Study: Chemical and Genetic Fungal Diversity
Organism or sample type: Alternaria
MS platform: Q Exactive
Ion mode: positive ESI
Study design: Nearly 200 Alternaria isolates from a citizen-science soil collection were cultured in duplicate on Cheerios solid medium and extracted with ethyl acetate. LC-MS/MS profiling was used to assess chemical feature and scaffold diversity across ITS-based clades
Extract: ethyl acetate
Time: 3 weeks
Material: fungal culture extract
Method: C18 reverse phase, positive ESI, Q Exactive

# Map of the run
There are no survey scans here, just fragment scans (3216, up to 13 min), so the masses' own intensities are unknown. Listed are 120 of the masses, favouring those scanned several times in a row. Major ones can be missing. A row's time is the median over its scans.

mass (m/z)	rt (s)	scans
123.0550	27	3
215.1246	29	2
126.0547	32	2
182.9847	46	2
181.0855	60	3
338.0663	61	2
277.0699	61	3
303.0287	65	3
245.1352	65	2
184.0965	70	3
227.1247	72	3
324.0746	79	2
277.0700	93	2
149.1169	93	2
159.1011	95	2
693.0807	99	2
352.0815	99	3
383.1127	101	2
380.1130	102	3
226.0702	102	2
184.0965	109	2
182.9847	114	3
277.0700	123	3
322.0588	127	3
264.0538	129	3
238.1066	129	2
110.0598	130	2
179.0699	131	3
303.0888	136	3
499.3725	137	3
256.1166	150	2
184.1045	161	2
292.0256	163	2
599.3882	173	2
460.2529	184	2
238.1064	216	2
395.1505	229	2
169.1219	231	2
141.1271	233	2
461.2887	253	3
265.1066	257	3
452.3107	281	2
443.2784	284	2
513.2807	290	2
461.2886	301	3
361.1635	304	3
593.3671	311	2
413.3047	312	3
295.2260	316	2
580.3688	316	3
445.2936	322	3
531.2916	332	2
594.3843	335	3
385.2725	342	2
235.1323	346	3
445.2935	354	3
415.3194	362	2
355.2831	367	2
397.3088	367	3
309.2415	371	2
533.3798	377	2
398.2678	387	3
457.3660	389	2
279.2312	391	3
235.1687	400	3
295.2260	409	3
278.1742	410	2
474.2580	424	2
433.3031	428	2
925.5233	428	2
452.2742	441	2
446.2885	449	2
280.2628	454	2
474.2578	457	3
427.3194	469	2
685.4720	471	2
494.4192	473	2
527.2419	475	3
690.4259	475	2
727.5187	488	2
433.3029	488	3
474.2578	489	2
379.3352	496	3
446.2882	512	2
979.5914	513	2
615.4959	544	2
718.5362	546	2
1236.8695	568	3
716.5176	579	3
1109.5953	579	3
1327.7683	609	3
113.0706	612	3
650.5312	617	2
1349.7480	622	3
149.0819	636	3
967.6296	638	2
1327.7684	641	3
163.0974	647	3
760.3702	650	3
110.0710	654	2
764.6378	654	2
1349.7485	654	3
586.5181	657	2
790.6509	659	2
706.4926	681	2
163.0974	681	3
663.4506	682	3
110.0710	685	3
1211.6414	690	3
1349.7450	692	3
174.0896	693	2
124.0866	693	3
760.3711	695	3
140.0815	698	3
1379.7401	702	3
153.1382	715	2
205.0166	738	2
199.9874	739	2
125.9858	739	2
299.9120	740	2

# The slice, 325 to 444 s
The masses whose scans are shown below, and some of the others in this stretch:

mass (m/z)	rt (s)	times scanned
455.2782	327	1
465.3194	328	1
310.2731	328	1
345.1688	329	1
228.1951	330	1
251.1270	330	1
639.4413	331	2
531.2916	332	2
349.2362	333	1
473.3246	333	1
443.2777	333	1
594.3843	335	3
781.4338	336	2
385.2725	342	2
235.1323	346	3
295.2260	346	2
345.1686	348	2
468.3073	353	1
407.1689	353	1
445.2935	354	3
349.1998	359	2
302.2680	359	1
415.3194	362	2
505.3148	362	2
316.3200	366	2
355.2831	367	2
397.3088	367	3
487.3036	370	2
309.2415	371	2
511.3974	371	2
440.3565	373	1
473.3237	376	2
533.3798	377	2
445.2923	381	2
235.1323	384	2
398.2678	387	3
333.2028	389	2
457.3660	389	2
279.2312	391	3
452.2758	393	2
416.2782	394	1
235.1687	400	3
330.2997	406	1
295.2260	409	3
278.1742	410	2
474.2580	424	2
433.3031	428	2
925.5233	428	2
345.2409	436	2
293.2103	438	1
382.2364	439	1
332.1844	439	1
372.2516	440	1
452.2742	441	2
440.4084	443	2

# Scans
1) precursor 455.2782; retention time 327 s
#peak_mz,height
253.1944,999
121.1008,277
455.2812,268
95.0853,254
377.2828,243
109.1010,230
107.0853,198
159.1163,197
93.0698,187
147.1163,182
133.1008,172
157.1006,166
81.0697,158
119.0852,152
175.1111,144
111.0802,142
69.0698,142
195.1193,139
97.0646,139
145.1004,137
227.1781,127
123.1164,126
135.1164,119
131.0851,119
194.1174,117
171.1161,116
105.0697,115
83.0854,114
Tentative composition C28H39O5+.
Annotated peaks:
- 455.2812: precursor
- 377.2828: C27H37O+ (loss of CH2O4)
- 253.1944: C19H25+
- 227.1781: C17H23+
- 175.1111: C12H15O+
- 171.1161: C13H15+
- 159.1163: C12H15+
- 157.1006: C12H13+
- 147.1163: C11H15+
- 145.1004: C11H13+
- 135.1164: C10H15+
- 133.1008: C10H13+
- 131.0851: C10H11+
- 123.1164: C9H15+
- 121.1008: C9H13+
- 119.0852: C9H11+
- 111.0802: C7H11O+
- 109.1010: C8H13+
- 107.0853: C8H11+
- 105.0697: C8H9+
- 97.0646: C6H9O+
- 95.0853: C7H11+
- 93.0698: C7H9+
- 83.0854: C6H11+
- 81.0697: C6H9+
- 69.0698: C5H9+

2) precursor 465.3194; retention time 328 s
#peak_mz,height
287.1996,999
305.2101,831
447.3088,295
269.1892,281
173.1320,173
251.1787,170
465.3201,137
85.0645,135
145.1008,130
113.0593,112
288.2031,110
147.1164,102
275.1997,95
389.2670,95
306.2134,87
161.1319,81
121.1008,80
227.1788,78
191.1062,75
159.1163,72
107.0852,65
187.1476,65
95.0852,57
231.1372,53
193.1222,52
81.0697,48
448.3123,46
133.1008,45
The ion is C27H45O6+. Likely class: Steroids and steroid derivatives.
Annotated peaks:
- 465.3201: precursor
- 447.3088: C27H43O5+ (loss of H2O)
- 389.2670: C24H37O4+ (loss of C3H8O2)
- 305.2101: C19H29O3+ (loss of C8H16O3)
- 287.1996: C19H27O2+ (loss of C8H18O4)
- 275.1997: C18H27O2+ (loss of C9H18O4)
- 251.1787: C19H23+
- 231.1372: C15H19O2+
- 227.1788: C17H23+
- 193.1222: C12H17O2+
- 191.1062: C12H15O2+
- 187.1476: C14H19+
- 173.1320: C13H17+
- 161.1319: C12H17+
- 159.1163: C12H15+
- 147.1164: C11H15+
- 145.1008: C11H13+
- 133.1008: C10H13+
- 121.1008: C9H13+
- 113.0593: C6H9O2+
- 107.0852: C8H11+
- 95.0852: C7H11+
- 85.0645: C5H9O+
- 81.0697: C6H9+

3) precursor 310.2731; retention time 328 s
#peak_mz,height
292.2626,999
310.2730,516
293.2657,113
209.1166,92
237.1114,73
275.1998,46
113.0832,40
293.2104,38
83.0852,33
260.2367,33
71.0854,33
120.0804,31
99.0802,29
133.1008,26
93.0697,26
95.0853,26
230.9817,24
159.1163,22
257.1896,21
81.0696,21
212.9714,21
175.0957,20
The ion is C19H36NO2+.
Annotated peaks:
- 310.2730: precursor
- 292.2626: C19H34NO+ (loss of H2O)

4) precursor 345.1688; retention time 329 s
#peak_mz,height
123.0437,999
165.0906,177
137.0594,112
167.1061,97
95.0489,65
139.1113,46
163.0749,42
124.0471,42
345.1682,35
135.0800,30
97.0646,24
The ion is C20H25O5+.
Annotated peaks:
- 345.1682: precursor
- 167.1061: C10H15O2+ (loss of C10H10O3)
- 165.0906: C10H13O2+ (loss of C10H12O3)
- 163.0749: C10H11O2+ (loss of C10H14O3)
- 139.1113: C9H15O+
- 137.0594: C8H9O2+
- 123.0437: C7H7O2+
- 95.0489: C6H7O+

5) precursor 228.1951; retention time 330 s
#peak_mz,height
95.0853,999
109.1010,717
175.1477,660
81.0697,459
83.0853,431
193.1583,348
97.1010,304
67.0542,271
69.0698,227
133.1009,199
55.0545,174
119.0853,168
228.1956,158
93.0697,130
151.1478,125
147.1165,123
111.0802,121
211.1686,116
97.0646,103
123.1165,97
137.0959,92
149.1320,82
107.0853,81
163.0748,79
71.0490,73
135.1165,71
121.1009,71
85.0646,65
The ion is C13H26NO2+. Likely class: Fatty Acyls.
Annotated peaks:
- 228.1956: precursor
- 211.1686: C13H23O2+ (loss of NH3)
- 193.1583: C13H21O+ (loss of H2O + NH3)
- 175.1477: C13H19+ (loss of 2 H2O + NH3)
- 151.1478: C11H19+ (loss of C2H7NO2)
- 149.1320: C11H17+
- 147.1165: C11H15+
- 135.1165: C10H15+
- 133.1009: C10H13+
- 123.1165: C9H15+ (loss of C4H11NO2)
- 121.1009: C9H13+
- 119.0853: C9H11+
- 111.0802: C7H11O+ (loss of C6H15NO)
- 109.1010: C8H13+ (loss of C5H13NO2)
- 107.0853: C8H11+
- 97.1010: C7H13+ (loss of C6H13NO2)
- 97.0646: C6H9O+ (loss of C7H17NO)
- 95.0853: C7H11+ (loss of C6H15NO2)
- 93.0697: C7H9+
- 85.0646: C5H9O+ (loss of C8H17NO)
- 83.0853: C6H11+ (loss of C7H15NO2)
- 81.0697: C6H9+ (loss of C7H17NO2)
- 71.0490: C4H7O+ (loss of C9H19NO)
- 69.0698: C5H9+ (loss of C8H17NO2)
- 67.0542: C5H7+ (loss of C8H19NO2)
- 55.0545: C4H7+ (loss of C9H19NO2)

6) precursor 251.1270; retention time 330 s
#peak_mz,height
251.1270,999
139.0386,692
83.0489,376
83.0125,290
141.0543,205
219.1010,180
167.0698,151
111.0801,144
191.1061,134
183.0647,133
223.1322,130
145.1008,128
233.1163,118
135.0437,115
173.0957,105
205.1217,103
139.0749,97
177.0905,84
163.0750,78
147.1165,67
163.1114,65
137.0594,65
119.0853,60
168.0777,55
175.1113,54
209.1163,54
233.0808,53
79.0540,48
Ion C14H19O4+, likely [M+H]+ of C14H18O4; structure open. Likely class: Pyrans.
Annotated peaks:
- 251.1270: precursor
- 233.1163: C14H17O3+ (loss of H2O)
- 223.1322: C13H19O3+ (loss of CO)
- 219.1010: C13H15O3+ (loss of CH4O)
- 209.1163: C12H17O3+ (loss of C2H2O)
- 205.1217: C13H17O2+ (loss of CH2O2)
- 191.1061: C12H15O2+ (loss of C2H4O2)
- 183.0647: C9H11O4+ (loss of C5H8)
- 177.0905: C11H13O2+ (loss of C3H6O2)
- 175.1113: C12H15O+ (loss of C2H4O3)
- 173.0957: C12H13O+ (loss of C2H6O3)
- 167.0698: C9H11O3+ (loss of C5H8O)
- 163.1114: C11H15O+ (loss of C3H4O3)
- 163.0750: C10H11O2+ (loss of C4H8O2)
- 147.1165: C11H15+ (loss of C3H4O4)
- 145.1008: C11H13+ (loss of C3H6O4)
- 141.0543: C7H9O3+ (loss of C7H10O)
- 139.0749: C8H11O2+ (loss of C6H8O2)
- 139.0386: C7H7O3+ (loss of C7H12O)
- 137.0594: C8H9O2+ (loss of C6H10O2)
- 135.0437: C8H7O2+ (loss of C6H12O2)
- 119.0853: C9H11+ (loss of C5H8O4)
- 111.0801: C7H11O+ (loss of C7H8O3)
- 83.0489: C5H7O+ (loss of C9H12O3)
- 83.0125: C4H3O2+ (loss of C10H16O2)
- 79.0540: C6H7+ (loss of C8H12O4)
Possible structures (probability):
- 9% CC=C(C)C1OC1(C)c1cc(OC)c(C)c(=O)o1 as [M+H]+ (in silico)
- 3% COc1cc(C(C)(O)C=C(C)C(C)O)oc(=O)c1C as [M+H-H2O]+
- 88% something else

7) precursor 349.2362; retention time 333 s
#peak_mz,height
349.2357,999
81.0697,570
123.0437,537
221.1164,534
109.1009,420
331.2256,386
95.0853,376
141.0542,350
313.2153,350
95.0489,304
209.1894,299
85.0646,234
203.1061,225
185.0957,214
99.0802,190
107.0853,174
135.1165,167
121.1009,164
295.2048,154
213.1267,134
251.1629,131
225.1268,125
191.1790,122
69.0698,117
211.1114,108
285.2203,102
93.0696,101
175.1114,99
Ion C21H33O4+, likely [M+H]+ of C21H32O4; structure open. Likely class: Prenol lipids.
Annotated peaks:
- 349.2357: precursor
- 331.2256: C21H31O3+ (loss of H2O)
- 313.2153: C21H29O2+ (loss of 2 H2O)
- 295.2048: C21H27O+ (loss of 3 H2O)
- 285.2203: C20H29O+ (loss of CH2O2 + H2O)
- 251.1629: C15H23O3+ (loss of C6H10O)
- 221.1164: C13H17O3+ (loss of C8H16O)
- 209.1894: C14H25O+ (loss of C7H8O3)
- 203.1061: C13H15O2+ (loss of C8H18O2)
- 191.1790: C14H23+ (loss of C7H10O4)
- 185.0957: C13H13O+
- 175.1114: C12H15O+ (loss of C9H18O3)
- 141.0542: C7H9O3+
- 135.1165: C10H15+
- 123.0437: C7H7O2+
- 121.1009: C9H13+
- 109.1009: C8H13+
- 107.0853: C8H11+
- 99.0802: C6H11O+
- 95.0853: C7H11+
- 95.0489: C6H7O+
- 93.0696: C7H9+
- 85.0646: C5H9O+
- 81.0697: C6H9+
- 69.0698: C5H9+

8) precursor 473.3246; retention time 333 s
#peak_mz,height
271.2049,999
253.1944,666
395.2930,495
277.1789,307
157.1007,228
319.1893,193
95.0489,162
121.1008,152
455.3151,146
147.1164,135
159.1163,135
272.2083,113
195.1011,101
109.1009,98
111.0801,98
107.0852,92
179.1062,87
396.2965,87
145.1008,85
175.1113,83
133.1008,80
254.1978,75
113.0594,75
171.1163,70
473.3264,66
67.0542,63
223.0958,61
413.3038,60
The ion is C29H45O5+.
Annotated peaks:
- 473.3264: precursor
- 455.3151: C29H43O4+ (loss of H2O)
- 413.3038: C27H41O3+ (loss of C2H4O2)
- 395.2930: C27H39O2+ (loss of C2H6O3)
- 319.1893: C19H27O4+ (loss of C10H18O)
- 277.1789: C17H25O3+ (loss of C12H20O2)
- 271.2049: C19H27O+
- 253.1944: C19H25+
- 223.0958: C12H15O4+
- 195.1011: C11H15O3+
- 179.1062: C11H15O2+
- 175.1113: C12H15O+
- 171.1163: C13H15+
- 159.1163: C12H15+
- 157.1007: C12H13+
- 147.1164: C11H15+
- 145.1008: C11H13+
- 133.1008: C10H13+
- 121.1008: C9H13+
- 113.0594: C6H9O2+
- 111.0801: C7H11O+
- 109.1009: C8H13+
- 107.0852: C8H11+
- 95.0489: C6H7O+
- 67.0542: C5H7+

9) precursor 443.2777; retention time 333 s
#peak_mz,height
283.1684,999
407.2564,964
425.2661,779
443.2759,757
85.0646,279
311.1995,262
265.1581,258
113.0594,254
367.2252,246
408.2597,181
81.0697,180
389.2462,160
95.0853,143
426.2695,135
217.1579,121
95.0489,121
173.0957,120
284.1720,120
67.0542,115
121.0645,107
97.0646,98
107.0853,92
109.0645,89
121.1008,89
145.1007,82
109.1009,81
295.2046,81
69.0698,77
The ion is C27H39O5+.
Annotated peaks:
- 443.2759: precursor
- 425.2661: C27H37O4+ (loss of H2O)
- 407.2564: C27H35O3+ (loss of 2 H2O)
- 389.2462: C27H33O2+ (loss of 3 H2O)
- 367.2252: C24H31O3+ (loss of C3H8O2)
- 311.1995: C21H27O2+ (loss of C6H12O3)
- 295.2046: C21H27O+ (loss of C6H12O4)
- 283.1684: C19H23O2+ (loss of C8H16O3)
- 265.1581: C19H21O+ (loss of C8H18O4)
- 217.1579: C15H21O+
- 173.0957: C12H13O+
- 145.1007: C11H13+
- 121.1008: C9H13+
- 121.0645: C8H9O+
- 113.0594: C6H9O2+
- 109.1009: C8H13+
- 109.0645: C7H9O+
- 107.0853: C8H11+
- 97.0646: C6H9O+
- 95.0853: C7H11+
- 95.0489: C6H7O+
- 85.0646: C5H9O+
- 81.0697: C6H9+
- 69.0698: C5H9+
- 67.0542: C5H7+

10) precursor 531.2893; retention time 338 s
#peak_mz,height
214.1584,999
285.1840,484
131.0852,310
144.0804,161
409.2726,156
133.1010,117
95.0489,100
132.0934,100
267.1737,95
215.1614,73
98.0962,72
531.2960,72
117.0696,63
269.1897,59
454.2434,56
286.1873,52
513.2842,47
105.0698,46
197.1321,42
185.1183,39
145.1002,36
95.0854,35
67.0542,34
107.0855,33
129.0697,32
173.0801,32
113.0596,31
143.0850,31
Fragments with one fitting formula: 144.0804 C10H10N+, 133.1010 C10H13+, 131.0852 C10H11+, 117.0696 C9H9+, 98.0962 C6H12N+, 95.0489 C6H7O+. Candidate ion formulas, none certain: C25H43N2O10+ 0.50. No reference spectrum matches.

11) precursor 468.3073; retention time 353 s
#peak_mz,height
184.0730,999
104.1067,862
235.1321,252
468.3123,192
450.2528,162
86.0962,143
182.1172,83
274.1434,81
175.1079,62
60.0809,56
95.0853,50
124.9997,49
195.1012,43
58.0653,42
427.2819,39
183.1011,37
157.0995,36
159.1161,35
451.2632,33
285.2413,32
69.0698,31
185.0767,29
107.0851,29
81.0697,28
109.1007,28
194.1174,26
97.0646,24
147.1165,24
[M+H]+ of LPC 14:0, C22H46NO7P (rule-based lipid annotation). Branching and the place of the chain on the backbone are not determined.
Annotated peaks:
- 468.3123: precursor
- 235.1321: C14H19O3+
- 195.1012: C11H15O3+
- 184.0730: C5H15NO4P+
- 182.1172: C10H16NO2+
- 124.9997: C2H6O4P+
- 104.1067: C5H14NO+
- 95.0853: C7H11+
- 86.0962: C5H12N+
- 60.0809: C3H10N+
- 58.0653: C3H8N+

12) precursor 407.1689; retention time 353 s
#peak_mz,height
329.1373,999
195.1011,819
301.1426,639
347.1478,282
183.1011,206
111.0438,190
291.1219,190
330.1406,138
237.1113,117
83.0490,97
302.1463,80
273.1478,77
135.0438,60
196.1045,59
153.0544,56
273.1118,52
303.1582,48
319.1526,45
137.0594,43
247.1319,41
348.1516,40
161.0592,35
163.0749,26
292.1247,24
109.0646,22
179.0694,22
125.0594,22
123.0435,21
Ion C21H27O8+, likely [M+H]+ of C21H26O8; structure open.
Annotated peaks:
- 347.1478: C19H23O6+ (loss of C2H4O2)
- 329.1373: C19H21O5+ (loss of C2H6O3)
- 319.1526: C18H23O5+ (loss of C3H4O3)
- 303.1582: C18H23O4+ (loss of C3H4O4)
- 301.1426: C18H21O4+ (loss of C3H6O4)
- 291.1219: C16H19O5+ (loss of C5H8O3)
- 273.1478: C17H21O3+ (loss of C4H6O5)
- 273.1118: C16H17O4+ (loss of C5H10O4)
- 247.1319: C15H19O3+ (loss of C6H8O5)
- 237.1113: C13H17O4+ (loss of C8H10O4)
- 195.1011: C11H15O3+
- 183.1011: C10H15O3+
- 153.0544: C8H9O3+
- 137.0594: C8H9O2+
- 135.0438: C8H7O2+
- 111.0438: C6H7O2+
- 83.0490: C5H7O+

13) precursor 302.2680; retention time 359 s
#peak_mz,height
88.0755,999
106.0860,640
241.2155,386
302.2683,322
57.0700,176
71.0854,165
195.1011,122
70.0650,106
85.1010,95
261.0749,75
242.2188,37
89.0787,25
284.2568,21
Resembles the [M+H]+ spectrum of Lauryl diethanolamide (CCCCCCCCCCCC(=O)N(CCO)CCO, m/z 288.2533); the precursor differs by +CH2. So [M+H]+ of C17H35NO3. Probably one more CH2 (methylated form or homolog); the site is not known. The formula is firmer than the structure.
Annotated peaks:
- 302.2683: precursor
- 284.2568: C17H34NO2+ (loss of H2O)
- 241.2155: C15H29O2+ (loss of C2H7NO)
- 106.0860: C4H12NO2+ (loss of C13H24O)
- 88.0755: C4H10NO+
- 85.1010: C6H13+
- 71.0854: C5H11+
- 70.0650: C4H8N+
- 57.0700: C4H9+

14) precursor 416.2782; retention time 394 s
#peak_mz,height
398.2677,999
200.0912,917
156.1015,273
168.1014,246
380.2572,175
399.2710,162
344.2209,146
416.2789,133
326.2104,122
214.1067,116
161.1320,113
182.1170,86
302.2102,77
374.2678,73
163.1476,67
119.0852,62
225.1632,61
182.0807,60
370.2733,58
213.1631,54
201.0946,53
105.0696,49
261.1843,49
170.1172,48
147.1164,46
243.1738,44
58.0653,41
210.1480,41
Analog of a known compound (CCC(C)c1c(O)c(C(=O)C2C3C(C)CC(C)CC3C=CC2C2(C)OC2C)c(O)n1C); mass difference -14.0157, -CH2. Formula C25H37NO4, [M+H]+. Likely change: one CH2 fewer (demethylated form or lower homolog). The link is tentative.
Annotated peaks:
- 416.2789: precursor
- 398.2677: C25H36NO3+ (loss of H2O)
- 380.2572: C25H34NO2+ (loss of 2 H2O)
- 374.2678: C23H36NO3+ (loss of C2H2O)
- 370.2733: C24H36NO2+ (loss of CH2O2)
- 344.2209: C21H30NO3+ (loss of C4H8O)
- 326.2104: C21H28NO2+ (loss of C4H10O2)
- 302.2102: C19H28NO2+ (loss of C6H10O2)
- 261.1843: C17H25O2+ (loss of C8H13NO2)
- 243.1738: C17H23O+ (loss of C8H15NO3)
- 225.1632: C17H21+ (loss of C8H17NO4)
- 214.1067: C10H16NO4+
- 213.1631: C16H21+
- 210.1480: C12H20NO2+
- 200.0912: C9H14NO4+
- 182.1170: C10H16NO2+
- 182.0807: C9H12NO3+
- 170.1172: C9H16NO2+
- 168.1014: C9H14NO2+
- 163.1476: C12H19+
- 161.1320: C12H17+
- 156.1015: C8H14NO2+
- 147.1164: C11H15+
- 119.0852: C9H11+
- 105.0696: C8H9+

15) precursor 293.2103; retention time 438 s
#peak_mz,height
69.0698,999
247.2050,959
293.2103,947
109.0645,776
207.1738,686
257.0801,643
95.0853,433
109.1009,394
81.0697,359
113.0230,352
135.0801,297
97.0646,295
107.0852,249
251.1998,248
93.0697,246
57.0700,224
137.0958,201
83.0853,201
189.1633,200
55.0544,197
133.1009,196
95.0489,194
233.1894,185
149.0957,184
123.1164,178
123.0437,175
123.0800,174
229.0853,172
The ion is C18H29O3+.
Annotated peaks:
- 293.2103: precursor
- 251.1998: C16H27O2+ (loss of C2H2O)
- 247.2050: C17H27O+ (loss of CH2O2)
- 233.1894: C16H25O+ (loss of C2H4O2)
- 207.1738: C14H23O+ (loss of C4H6O2)
- 189.1633: C14H21+ (loss of C4H8O3)
- 149.0957: C10H13O+ (loss of C8H16O2)
- 137.0958: C9H13O+ (loss of C9H16O2)
- 135.0801: C9H11O+ (loss of C9H18O2)
- 133.1009: C10H13+ (loss of C8H16O3)
- 123.1164: C9H15+ (loss of C9H14O3)
- 123.0800: C8H11O+ (loss of C10H18O2)
- 123.0437: C7H7O2+ (loss of C11H22O)
- 113.0230: C5H5O3+ (loss of C13H24)
- 109.1009: C8H13+ (loss of C10H16O3)
- 109.0645: C7H9O+ (loss of C11H20O2)
- 107.0852: C8H11+ (loss of C10H18O3)
- 97.0646: C6H9O+ (loss of C12H20O2)
- 95.0853: C7H11+ (loss of C11H18O3)
- 95.0489: C6H7O+ (loss of C12H22O2)
- 93.0697: C7H9+
- 83.0853: C6H11+
- 81.0697: C6H9+
- 69.0698: C5H9+
- 57.0700: C4H9+
- 55.0544: C4H7+

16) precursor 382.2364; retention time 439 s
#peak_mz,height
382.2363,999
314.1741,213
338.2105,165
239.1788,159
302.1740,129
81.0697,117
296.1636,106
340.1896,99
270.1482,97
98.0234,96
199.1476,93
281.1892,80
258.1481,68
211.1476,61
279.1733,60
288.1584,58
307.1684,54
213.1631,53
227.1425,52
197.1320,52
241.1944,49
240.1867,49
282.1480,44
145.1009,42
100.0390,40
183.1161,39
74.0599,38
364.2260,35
The ion is C24H32NO3+.
Annotated peaks:
- 382.2363: precursor
- 364.2260: C24H30NO2+ (loss of H2O)
- 340.1896: C21H26NO3+ (loss of C3H6)
- 338.2105: C22H28NO2+ (loss of C2H4O)
- 314.1741: C19H24NO3+ (loss of C5H8)
- 307.1684: C21H23O2+ (loss of C3H9NO)
- 302.1740: C18H24NO3+ (loss of C6H8)
- 296.1636: C19H22NO2+ (loss of C5H10O)
- 288.1584: C17H22NO3+ (loss of C7H10)
- 282.1480: C18H20NO2+ (loss of C6H12O)
- 281.1892: C20H25O+ (loss of C4H7NO2)
- 279.1733: C20H23O+ (loss of C4H9NO2)
- 270.1482: C17H20NO2+ (loss of C7H12O)
- 258.1481: C16H20NO2+ (loss of C8H12O)
- 241.1944: C18H25+ (loss of C6H7NO3)
- 240.1867: C18H24+•
- 239.1788: C18H23+ (loss of C6H9NO3)
- 227.1425: C16H19O+ (loss of C8H13NO2)
- 213.1631: C16H21+ (loss of C8H11NO3)
- 211.1476: C16H19+ (loss of C8H13NO3)
- 199.1476: C15H19+ (loss of C9H13NO3)
- 197.1320: C15H17+ (loss of C9H15NO3)
- 183.1161: C14H15+ (loss of C10H17NO3)
- 145.1009: C11H13+
- 100.0390: C4H6NO2+
- 98.0234: C4H4NO2+
- 81.0697: C6H9+
- 74.0599: C3H8NO+

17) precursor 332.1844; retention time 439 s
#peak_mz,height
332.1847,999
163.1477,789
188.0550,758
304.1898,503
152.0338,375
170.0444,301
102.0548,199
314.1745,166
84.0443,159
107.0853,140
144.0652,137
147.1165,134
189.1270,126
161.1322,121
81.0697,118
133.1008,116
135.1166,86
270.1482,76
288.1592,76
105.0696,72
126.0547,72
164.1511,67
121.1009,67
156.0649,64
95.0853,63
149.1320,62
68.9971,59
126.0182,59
The ion is C19H26NO4+.
Annotated peaks:
- 332.1847: precursor
- 314.1745: C19H24NO3+ (loss of H2O)
- 304.1898: C18H26NO3+ (loss of CO)
- 288.1592: C17H22NO3+ (loss of C2H4O)
- 270.1482: C17H20NO2+ (loss of C2H6O2)
- 189.1270: C13H17O+ (loss of C6H9NO3)
- 170.0444: C7H8NO4+ (loss of C12H18)
- 163.1477: C12H19+ (loss of C7H7NO4)
- 161.1322: C12H17+ (loss of C7H9NO4)
- 156.0649: C7H10NO3+ (loss of C12H16O)
- 152.0338: C7H6NO3+ (loss of C12H20O)
- 149.1320: C11H17+ (loss of C8H9NO4)
- 147.1165: C11H15+ (loss of C8H11NO4)
- 144.0652: C6H10NO3+ (loss of C13H16O)
- 135.1166: C10H15+ (loss of C9H11NO4)
- 133.1008: C10H13+ (loss of C9H13NO4)
- 126.0547: C6H8NO2+
- 126.0182: C5H4NO3+
- 121.1009: C9H13+
- 107.0853: C8H11+
- 105.0696: C8H9+
- 102.0548: C4H8NO2+
- 95.0853: C7H11+
- 84.0443: C4H6NO+
- 81.0697: C6H9+
- 68.9971: C3HO2+

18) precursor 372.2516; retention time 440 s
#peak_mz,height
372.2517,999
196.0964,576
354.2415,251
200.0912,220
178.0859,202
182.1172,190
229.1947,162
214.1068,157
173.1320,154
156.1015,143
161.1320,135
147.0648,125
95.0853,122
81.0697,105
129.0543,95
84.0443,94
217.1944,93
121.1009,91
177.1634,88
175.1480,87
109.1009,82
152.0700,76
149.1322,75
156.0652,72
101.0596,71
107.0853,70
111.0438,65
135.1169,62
Ion C23H34NO3+, likely [M+H]+ of C23H33NO3; structure open.
Annotated peaks:
- 372.2517: precursor
- 354.2415: C23H32NO2+ (loss of H2O)
- 229.1947: C17H25+ (loss of C6H9NO3)
- 217.1944: C16H25+ (loss of C7H9NO3)
- 196.0964: C10H14NO3+ (loss of C13H20)
- 182.1172: C10H16NO2+ (loss of C13H18O)
- 178.0859: C10H12NO2+ (loss of C13H22O)
- 177.1634: C13H21+ (loss of C10H13NO3)
- 175.1480: C13H19+ (loss of C10H15NO3)
- 173.1320: C13H17+ (loss of C10H17NO3)
- 161.1320: C12H17+
- 156.1015: C8H14NO2+
- 156.0652: C7H10NO3+
- 152.0700: C8H10NO2+
- 149.1322: C11H17+
- 135.1169: C10H15+
- 129.0543: C6H9O3+
- 121.1009: C9H13+
- 111.0438: C6H7O2+
- 109.1009: C8H13+
- 107.0853: C8H11+
- 101.0596: C5H9O2+
- 95.0853: C7H11+
- 84.0443: C4H6NO+
- 81.0697: C6H9+

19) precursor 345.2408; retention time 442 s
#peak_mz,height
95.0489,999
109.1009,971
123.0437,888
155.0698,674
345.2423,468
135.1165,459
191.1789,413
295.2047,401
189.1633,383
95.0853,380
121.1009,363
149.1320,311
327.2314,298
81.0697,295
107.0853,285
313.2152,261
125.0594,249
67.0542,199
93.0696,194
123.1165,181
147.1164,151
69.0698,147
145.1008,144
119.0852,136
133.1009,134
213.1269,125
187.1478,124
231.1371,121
The ion is C22H33O3+. Likely class: Prenol lipids.
Annotated peaks:
- 345.2423: precursor
- 327.2314: C22H31O2+ (loss of H2O)
- 313.2152: C21H29O2+ (loss of CH4O)
- 295.2047: C21H27O+
- 231.1371: C15H19O2+ (loss of C7H14O)
- 213.1269: C15H17O+ (loss of C7H16O2)
- 191.1789: C14H23+ (loss of C8H10O3)
- 189.1633: C14H21+ (loss of C8H12O3)
- 187.1478: C14H19+ (loss of C8H14O3)
- 155.0698: C8H11O3+ (loss of C14H22)
- 149.1320: C11H17+ (loss of C11H16O3)
- 147.1164: C11H15+ (loss of C11H18O3)
- 145.1008: C11H13+
- 135.1165: C10H15+
- 133.1009: C10H13+
- 125.0594: C7H9O2+
- 123.1165: C9H15+
- 123.0437: C7H7O2+
- 121.1009: C9H13+
- 119.0852: C9H11+
- 109.1009: C8H13+
- 107.0853: C8H11+
- 95.0853: C7H11+
- 95.0489: C6H7O+
- 93.0696: C7H9+
- 81.0697: C6H9+
- 69.0698: C5H9+
- 67.0542: C5H7+

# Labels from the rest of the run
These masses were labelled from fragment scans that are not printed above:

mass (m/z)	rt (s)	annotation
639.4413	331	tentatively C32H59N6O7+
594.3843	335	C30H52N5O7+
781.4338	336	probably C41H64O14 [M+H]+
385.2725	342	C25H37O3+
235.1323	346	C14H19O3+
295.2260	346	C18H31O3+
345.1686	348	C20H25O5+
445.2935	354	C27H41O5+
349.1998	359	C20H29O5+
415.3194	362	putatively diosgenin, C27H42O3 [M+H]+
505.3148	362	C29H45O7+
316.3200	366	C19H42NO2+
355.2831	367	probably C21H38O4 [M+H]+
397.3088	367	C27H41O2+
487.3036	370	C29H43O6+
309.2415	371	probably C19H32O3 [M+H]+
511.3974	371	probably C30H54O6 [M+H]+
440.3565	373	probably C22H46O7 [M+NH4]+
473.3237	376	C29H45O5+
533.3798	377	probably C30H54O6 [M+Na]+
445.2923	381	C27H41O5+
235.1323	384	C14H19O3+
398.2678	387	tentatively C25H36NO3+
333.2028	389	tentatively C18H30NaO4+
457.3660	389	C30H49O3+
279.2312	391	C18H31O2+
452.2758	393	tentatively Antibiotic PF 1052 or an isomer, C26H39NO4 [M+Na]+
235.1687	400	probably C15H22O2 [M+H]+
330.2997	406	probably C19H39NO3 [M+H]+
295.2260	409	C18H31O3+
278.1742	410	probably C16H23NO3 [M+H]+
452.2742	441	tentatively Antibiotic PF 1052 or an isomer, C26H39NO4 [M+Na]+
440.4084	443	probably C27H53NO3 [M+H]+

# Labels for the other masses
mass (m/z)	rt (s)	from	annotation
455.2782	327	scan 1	tentatively C28H39O5+
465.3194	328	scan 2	C27H45O6+
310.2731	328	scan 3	C19H36NO2+
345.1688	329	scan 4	C20H25O5+
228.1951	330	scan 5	C13H26NO2+
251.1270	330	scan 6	probably C14H18O4 [M+H]+
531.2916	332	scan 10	not assigned
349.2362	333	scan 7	probably C21H32O4 [M+H]+
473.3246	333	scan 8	C29H45O5+
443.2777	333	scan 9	C27H39O5+
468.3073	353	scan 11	LPC 14:0, C22H46NO7P [M+H]+
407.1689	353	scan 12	probably C21H26O8 [M+H]+
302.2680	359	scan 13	probably C17H35NO3 [M+H]+
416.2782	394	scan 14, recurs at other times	probably C25H37NO4 [M+H]+ (perhaps background, or a peak's tail)
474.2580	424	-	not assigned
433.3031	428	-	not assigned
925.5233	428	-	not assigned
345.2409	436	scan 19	C22H33O3+
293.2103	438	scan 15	C18H29O3+
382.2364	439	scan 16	C24H32NO3+
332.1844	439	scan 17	C19H26NO4+
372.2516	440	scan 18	probably C23H33NO3 [M+H]+